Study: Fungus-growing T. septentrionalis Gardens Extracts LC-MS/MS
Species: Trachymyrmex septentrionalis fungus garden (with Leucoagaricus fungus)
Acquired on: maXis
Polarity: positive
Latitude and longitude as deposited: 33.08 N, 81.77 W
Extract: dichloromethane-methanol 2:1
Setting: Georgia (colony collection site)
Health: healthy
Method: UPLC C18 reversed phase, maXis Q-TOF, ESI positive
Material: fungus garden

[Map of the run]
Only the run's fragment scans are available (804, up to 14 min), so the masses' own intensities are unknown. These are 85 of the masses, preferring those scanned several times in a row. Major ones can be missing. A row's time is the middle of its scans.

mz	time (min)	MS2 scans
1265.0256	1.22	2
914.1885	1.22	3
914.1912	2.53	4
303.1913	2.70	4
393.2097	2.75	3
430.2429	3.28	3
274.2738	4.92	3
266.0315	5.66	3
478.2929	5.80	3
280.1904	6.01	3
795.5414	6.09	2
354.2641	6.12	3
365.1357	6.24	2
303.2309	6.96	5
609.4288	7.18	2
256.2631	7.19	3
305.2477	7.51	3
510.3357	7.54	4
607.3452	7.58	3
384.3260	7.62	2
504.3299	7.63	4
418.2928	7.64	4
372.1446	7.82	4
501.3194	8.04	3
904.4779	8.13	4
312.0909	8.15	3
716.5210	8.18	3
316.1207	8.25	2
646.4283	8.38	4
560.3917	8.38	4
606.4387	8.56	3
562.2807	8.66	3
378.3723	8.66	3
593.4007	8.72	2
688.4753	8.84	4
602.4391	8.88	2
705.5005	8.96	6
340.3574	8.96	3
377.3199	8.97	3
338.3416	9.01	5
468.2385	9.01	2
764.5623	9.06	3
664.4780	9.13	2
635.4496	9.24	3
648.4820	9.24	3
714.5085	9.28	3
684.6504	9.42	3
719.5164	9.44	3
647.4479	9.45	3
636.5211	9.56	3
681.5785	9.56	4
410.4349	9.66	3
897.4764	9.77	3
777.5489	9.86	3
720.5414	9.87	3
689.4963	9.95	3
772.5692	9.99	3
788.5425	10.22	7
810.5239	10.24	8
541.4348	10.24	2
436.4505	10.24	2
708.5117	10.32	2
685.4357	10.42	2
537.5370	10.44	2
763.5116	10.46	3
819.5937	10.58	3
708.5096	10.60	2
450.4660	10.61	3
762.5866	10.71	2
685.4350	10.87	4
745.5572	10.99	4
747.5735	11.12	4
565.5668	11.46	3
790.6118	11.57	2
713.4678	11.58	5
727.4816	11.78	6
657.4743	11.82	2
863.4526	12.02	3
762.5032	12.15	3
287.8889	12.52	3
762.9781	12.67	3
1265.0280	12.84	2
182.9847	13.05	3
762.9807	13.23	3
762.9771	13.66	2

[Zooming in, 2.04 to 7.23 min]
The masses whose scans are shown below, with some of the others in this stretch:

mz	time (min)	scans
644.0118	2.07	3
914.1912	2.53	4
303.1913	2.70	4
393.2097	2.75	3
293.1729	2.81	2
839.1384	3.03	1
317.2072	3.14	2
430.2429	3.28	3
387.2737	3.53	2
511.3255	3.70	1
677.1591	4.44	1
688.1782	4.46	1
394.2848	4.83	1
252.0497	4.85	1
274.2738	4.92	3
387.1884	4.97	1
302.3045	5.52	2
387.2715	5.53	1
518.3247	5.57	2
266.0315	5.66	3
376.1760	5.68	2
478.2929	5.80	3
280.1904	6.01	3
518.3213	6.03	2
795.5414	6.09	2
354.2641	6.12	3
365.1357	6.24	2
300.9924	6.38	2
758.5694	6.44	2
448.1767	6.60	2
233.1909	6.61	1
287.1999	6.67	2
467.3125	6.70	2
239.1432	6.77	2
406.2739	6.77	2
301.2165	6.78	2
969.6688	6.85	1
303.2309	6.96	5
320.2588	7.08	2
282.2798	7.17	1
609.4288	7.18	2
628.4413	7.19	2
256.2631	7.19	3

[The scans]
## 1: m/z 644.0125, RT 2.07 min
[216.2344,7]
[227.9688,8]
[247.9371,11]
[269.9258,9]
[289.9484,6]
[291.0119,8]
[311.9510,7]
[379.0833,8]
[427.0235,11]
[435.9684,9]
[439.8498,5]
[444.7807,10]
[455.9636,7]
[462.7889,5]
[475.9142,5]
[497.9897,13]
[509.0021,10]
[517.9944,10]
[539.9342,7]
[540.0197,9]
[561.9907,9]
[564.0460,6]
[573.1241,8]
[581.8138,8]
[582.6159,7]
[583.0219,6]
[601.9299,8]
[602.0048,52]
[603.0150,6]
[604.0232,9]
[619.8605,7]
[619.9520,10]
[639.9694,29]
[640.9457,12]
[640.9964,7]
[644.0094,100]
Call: Neutral losses: C2H2O to 602.0048, HPO3 to 564.0460.

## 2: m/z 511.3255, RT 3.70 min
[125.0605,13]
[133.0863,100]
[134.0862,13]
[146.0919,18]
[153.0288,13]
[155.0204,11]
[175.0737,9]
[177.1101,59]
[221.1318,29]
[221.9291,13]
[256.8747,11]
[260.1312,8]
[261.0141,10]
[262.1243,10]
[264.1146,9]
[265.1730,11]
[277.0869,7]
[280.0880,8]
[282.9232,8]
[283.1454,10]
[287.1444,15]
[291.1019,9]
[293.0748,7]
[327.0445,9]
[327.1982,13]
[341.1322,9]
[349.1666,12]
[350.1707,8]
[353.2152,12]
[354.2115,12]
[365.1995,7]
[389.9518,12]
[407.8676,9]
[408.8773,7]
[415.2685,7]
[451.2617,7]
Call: Fragments with one fitting formula: 146.0919 C5H12N3O2+, 125.0605 C7H9O2+.

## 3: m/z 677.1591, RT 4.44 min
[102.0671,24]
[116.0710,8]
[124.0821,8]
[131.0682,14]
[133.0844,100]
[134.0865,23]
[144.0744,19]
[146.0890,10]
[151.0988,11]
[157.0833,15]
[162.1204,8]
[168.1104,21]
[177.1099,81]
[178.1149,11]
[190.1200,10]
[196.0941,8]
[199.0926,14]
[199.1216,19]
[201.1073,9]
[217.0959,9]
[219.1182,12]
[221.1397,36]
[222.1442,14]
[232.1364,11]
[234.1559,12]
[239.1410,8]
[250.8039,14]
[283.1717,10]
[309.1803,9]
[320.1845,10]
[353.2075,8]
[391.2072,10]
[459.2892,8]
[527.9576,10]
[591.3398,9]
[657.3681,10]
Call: Fragments with one fitting formula: 116.0710 C5H10NO2+.

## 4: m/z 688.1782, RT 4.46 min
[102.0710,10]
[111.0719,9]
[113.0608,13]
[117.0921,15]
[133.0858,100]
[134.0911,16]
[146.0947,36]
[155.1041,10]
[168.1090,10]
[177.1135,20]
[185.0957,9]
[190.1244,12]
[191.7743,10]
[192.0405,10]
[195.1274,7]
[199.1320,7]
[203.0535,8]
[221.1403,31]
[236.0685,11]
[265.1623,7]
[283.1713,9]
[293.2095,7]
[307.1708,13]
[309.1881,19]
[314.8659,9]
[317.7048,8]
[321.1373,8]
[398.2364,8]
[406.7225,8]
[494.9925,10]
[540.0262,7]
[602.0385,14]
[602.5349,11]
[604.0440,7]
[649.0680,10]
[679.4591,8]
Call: Fragments with one fitting formula: 117.0921 C6H13O2+, 113.0608 C6H9O2+.

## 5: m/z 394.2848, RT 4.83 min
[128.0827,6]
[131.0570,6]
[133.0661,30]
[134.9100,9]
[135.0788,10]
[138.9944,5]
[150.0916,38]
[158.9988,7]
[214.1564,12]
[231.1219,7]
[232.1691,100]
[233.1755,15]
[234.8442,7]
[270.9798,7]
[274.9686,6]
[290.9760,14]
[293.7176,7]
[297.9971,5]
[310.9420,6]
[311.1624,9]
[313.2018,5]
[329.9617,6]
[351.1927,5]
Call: Likely formula C25H35N3O ([M+H]+, ion C25H36N3O+).
Fragment ions:
232.1691 C15H22NO+
150.0916 C9H12NO+
133.0661 C9H9O+
128.0827 C5H10N3O+

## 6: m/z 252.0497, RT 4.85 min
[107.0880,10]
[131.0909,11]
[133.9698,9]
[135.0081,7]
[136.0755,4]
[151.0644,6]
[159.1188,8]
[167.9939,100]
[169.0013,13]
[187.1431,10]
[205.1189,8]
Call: Ranked ion formulas (unconfirmed): C11H10NO6+, score 0.84; C8H11FNO7+, score 0.15. Top candidate: [M+H]+ of C11H9NO6.

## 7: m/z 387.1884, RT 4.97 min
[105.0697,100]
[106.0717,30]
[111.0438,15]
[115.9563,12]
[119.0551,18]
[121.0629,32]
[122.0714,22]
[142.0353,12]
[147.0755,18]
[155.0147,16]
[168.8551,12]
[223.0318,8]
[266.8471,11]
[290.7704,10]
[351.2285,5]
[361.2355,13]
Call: Fragments with one fitting formula: 147.0755 C5H11N2O3+, 105.0697 C8H9+.

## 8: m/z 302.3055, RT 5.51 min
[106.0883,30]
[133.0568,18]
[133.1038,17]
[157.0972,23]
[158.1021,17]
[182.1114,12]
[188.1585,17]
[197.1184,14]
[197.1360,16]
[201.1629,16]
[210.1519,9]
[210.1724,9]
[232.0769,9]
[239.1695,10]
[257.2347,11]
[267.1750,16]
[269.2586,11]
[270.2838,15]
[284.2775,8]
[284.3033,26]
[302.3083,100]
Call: Tentative composition C18H40NO2+. Some main peaks are unassigned, so the spectrum may be mixed.

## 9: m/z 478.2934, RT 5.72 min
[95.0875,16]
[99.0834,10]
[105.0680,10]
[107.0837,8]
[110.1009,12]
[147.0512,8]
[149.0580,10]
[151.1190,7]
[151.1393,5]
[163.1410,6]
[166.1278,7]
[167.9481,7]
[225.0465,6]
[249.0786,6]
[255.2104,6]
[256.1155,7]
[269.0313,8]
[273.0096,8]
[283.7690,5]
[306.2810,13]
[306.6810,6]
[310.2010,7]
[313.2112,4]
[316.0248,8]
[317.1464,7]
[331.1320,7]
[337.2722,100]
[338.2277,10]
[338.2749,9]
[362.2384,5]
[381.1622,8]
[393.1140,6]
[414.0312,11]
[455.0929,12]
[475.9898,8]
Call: [M+H]+ of LPE 18:2, C23H44NO7P (rule-based lipid annotation).
Fragment ions:
337.2722 C21H37O3+
310.2010 C17H28NO4+
306.2810 C20H36NO+
255.2104 C19H27+

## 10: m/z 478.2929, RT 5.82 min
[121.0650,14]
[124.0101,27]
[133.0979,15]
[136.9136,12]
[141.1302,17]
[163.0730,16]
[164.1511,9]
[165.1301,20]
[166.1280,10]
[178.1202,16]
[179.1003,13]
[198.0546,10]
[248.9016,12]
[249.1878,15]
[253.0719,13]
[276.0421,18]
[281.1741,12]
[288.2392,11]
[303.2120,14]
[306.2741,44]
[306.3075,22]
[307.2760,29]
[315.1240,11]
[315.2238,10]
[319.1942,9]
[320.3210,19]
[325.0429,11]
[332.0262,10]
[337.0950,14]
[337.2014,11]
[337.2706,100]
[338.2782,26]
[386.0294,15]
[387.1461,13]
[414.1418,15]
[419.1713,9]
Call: lysophosphatidylethanolamine; LPE 18:2; C23H44NO7P; [M+H]+.
Fragment ions:
281.1741 C16H25O4+
198.0546 C12H8NO2+
121.0650 C8H9O+

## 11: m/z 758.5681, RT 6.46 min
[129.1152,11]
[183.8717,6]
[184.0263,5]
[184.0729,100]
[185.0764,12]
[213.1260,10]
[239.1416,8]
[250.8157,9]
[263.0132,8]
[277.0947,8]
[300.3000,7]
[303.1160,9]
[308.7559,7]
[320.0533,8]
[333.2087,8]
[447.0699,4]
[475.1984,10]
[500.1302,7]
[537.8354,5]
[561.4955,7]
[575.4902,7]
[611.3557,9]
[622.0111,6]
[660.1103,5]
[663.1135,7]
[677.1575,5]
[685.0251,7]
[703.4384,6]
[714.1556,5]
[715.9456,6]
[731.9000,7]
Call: Lipid: PC 34:2 (C42H80NO8P, [M+H]+).
Fragment ions:
184.0729 C5H15NO4P+

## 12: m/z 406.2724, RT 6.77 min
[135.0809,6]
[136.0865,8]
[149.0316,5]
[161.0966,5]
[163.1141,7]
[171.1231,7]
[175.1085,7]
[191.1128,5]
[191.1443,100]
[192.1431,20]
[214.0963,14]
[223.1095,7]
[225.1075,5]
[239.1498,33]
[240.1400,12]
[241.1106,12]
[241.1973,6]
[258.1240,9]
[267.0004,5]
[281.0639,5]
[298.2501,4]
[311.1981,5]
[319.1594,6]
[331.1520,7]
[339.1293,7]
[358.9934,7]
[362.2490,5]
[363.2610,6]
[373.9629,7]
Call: Likely formula C27H32O2 ([M+NH4]+, ion C27H36NO2+). Class: Benzene and substituted derivatives. This scan alone may not settle the call.
Fragment ions:
362.2490 C25H32NO+ loss of C2H4O
241.1106 C15H15NO2+•
240.1400 C16H18NO+
191.1443 C13H19O+
161.0966 C11H13O+
135.0809 C9H11O+

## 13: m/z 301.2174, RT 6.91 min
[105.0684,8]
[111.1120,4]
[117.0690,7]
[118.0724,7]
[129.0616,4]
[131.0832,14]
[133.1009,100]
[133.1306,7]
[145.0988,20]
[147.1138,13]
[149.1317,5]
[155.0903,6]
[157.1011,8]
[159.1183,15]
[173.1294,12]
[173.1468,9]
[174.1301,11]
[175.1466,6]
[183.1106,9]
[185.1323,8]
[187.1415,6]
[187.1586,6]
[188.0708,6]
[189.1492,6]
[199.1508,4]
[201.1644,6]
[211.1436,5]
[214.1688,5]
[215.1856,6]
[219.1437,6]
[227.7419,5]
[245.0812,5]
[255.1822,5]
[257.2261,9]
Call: Composition C20H29O2+; not identified further.
Fragment ions:
257.2261 C19H29+ loss of CO2
201.1644 C15H21+
185.1323 C14H17+
157.1011 C12H13+
149.1317 C11H17+
133.1009 C10H13+
117.0690 C9H9+

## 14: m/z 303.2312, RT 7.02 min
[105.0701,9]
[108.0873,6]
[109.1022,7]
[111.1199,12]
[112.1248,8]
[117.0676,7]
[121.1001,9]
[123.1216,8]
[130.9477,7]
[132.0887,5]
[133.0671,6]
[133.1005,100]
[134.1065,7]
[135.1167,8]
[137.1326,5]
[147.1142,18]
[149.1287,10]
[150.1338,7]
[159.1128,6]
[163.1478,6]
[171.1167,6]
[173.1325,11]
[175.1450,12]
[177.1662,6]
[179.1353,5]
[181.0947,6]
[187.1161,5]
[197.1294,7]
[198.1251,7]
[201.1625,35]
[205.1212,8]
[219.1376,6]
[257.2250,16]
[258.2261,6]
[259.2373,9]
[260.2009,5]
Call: Composition C20H31O2+; not identified further.
Fragment ions:
257.2250 C19H29+ loss of CH2O2
219.1376 C14H19O2+ loss of C6H12
205.1212 C13H17O2+ loss of C7H14
201.1625 C15H21+
173.1325 C13H17+
171.1167 C13H15+
163.1478 C12H19+
137.1326 C10H17+
135.1167 C10H15+
133.1005 C10H13+
121.1001 C9H13+
109.1022 C8H13+
105.0701 C8H9+

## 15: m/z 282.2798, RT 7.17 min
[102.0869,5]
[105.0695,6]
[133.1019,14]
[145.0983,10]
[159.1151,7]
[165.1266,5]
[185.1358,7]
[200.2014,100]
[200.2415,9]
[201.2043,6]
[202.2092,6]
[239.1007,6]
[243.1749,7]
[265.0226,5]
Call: Likely formula C18H35NO ([M+H]+, ion C18H36NO+). This scan alone may not settle the call.
Fragment ions:
200.2014 C12H26NO+ loss of C6H10
133.1019 C10H13+
105.0695 C8H9+

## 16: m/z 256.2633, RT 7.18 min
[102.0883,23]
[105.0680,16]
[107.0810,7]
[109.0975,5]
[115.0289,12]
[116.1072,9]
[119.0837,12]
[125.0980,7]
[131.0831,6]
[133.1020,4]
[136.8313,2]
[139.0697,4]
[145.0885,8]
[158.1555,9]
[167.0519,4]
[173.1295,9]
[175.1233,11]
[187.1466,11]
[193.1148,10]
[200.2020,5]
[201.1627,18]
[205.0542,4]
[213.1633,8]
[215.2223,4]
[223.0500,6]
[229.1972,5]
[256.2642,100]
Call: Tentative composition C16H34NO+. Some main peaks are unassigned, so the spectrum may be mixed.

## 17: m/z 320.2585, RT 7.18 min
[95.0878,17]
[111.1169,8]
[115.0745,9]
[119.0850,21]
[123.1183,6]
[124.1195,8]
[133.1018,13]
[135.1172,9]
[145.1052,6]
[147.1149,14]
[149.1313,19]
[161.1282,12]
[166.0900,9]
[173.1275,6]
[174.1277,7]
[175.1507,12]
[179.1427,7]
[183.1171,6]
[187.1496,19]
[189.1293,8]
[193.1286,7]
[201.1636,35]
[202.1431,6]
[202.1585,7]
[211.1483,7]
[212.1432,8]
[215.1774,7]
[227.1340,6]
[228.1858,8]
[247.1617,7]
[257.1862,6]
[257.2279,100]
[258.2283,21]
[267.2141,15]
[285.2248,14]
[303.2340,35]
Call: Likely formula C20H30O2 ([M+NH4]+, ion C20H34NO2+).
Fragment ions:
303.2340 C20H31O2+ loss of NH3
257.2279 C19H29+ loss of CH5NO2
202.1585 C14H20N+
201.1636 C15H21+
187.1496 C14H19+
179.1427 C12H19O+
174.1277 C12H16N+
149.1313 C11H17+
135.1172 C10H15+
133.1018 C10H13+
119.0850 C9H11+
115.0745 C6H11O2+
111.1169 C8H15+

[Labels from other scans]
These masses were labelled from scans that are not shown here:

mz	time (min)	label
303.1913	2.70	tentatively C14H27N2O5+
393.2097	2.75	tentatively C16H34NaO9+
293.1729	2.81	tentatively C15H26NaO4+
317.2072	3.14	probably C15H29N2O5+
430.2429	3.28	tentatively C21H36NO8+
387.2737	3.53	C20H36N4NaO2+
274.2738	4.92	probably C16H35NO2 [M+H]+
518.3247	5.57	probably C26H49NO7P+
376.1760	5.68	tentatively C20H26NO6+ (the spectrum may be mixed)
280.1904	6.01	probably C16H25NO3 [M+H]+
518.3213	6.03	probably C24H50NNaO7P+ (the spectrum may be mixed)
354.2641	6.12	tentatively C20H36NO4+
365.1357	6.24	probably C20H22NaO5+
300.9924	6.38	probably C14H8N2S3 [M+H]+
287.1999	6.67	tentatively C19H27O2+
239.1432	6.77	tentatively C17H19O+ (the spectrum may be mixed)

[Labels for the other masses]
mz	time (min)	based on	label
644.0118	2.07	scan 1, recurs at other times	unlabelled (perhaps background, or a peak's tail)
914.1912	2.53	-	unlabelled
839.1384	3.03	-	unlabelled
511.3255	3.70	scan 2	unlabelled
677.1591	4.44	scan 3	unlabelled
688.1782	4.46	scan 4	unlabelled
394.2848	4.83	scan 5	probably C25H35N3O [M+H]+
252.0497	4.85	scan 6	unlabelled
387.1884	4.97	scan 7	unlabelled
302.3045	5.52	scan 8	tentatively C18H40NO2+ (the spectrum may be mixed)
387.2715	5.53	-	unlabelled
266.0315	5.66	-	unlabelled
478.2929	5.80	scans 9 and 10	LPE 18:2, C23H44NO7P [M+H]+
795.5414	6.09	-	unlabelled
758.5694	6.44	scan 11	PC 34:2, C42H80NO8P [M+H]+
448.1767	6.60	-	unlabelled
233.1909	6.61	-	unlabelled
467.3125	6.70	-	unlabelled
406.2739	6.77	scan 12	probably C27H32O2 [M+NH4]+
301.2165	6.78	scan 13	C20H29O2+
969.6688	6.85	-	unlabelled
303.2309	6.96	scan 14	C20H31O2+
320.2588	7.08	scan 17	probably C20H30O2 [M+NH4]+
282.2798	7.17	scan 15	probably C18H35NO [M+H]+
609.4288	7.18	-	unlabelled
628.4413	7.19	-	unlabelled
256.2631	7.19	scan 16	tentatively C16H34NO+ (the spectrum may be mixed)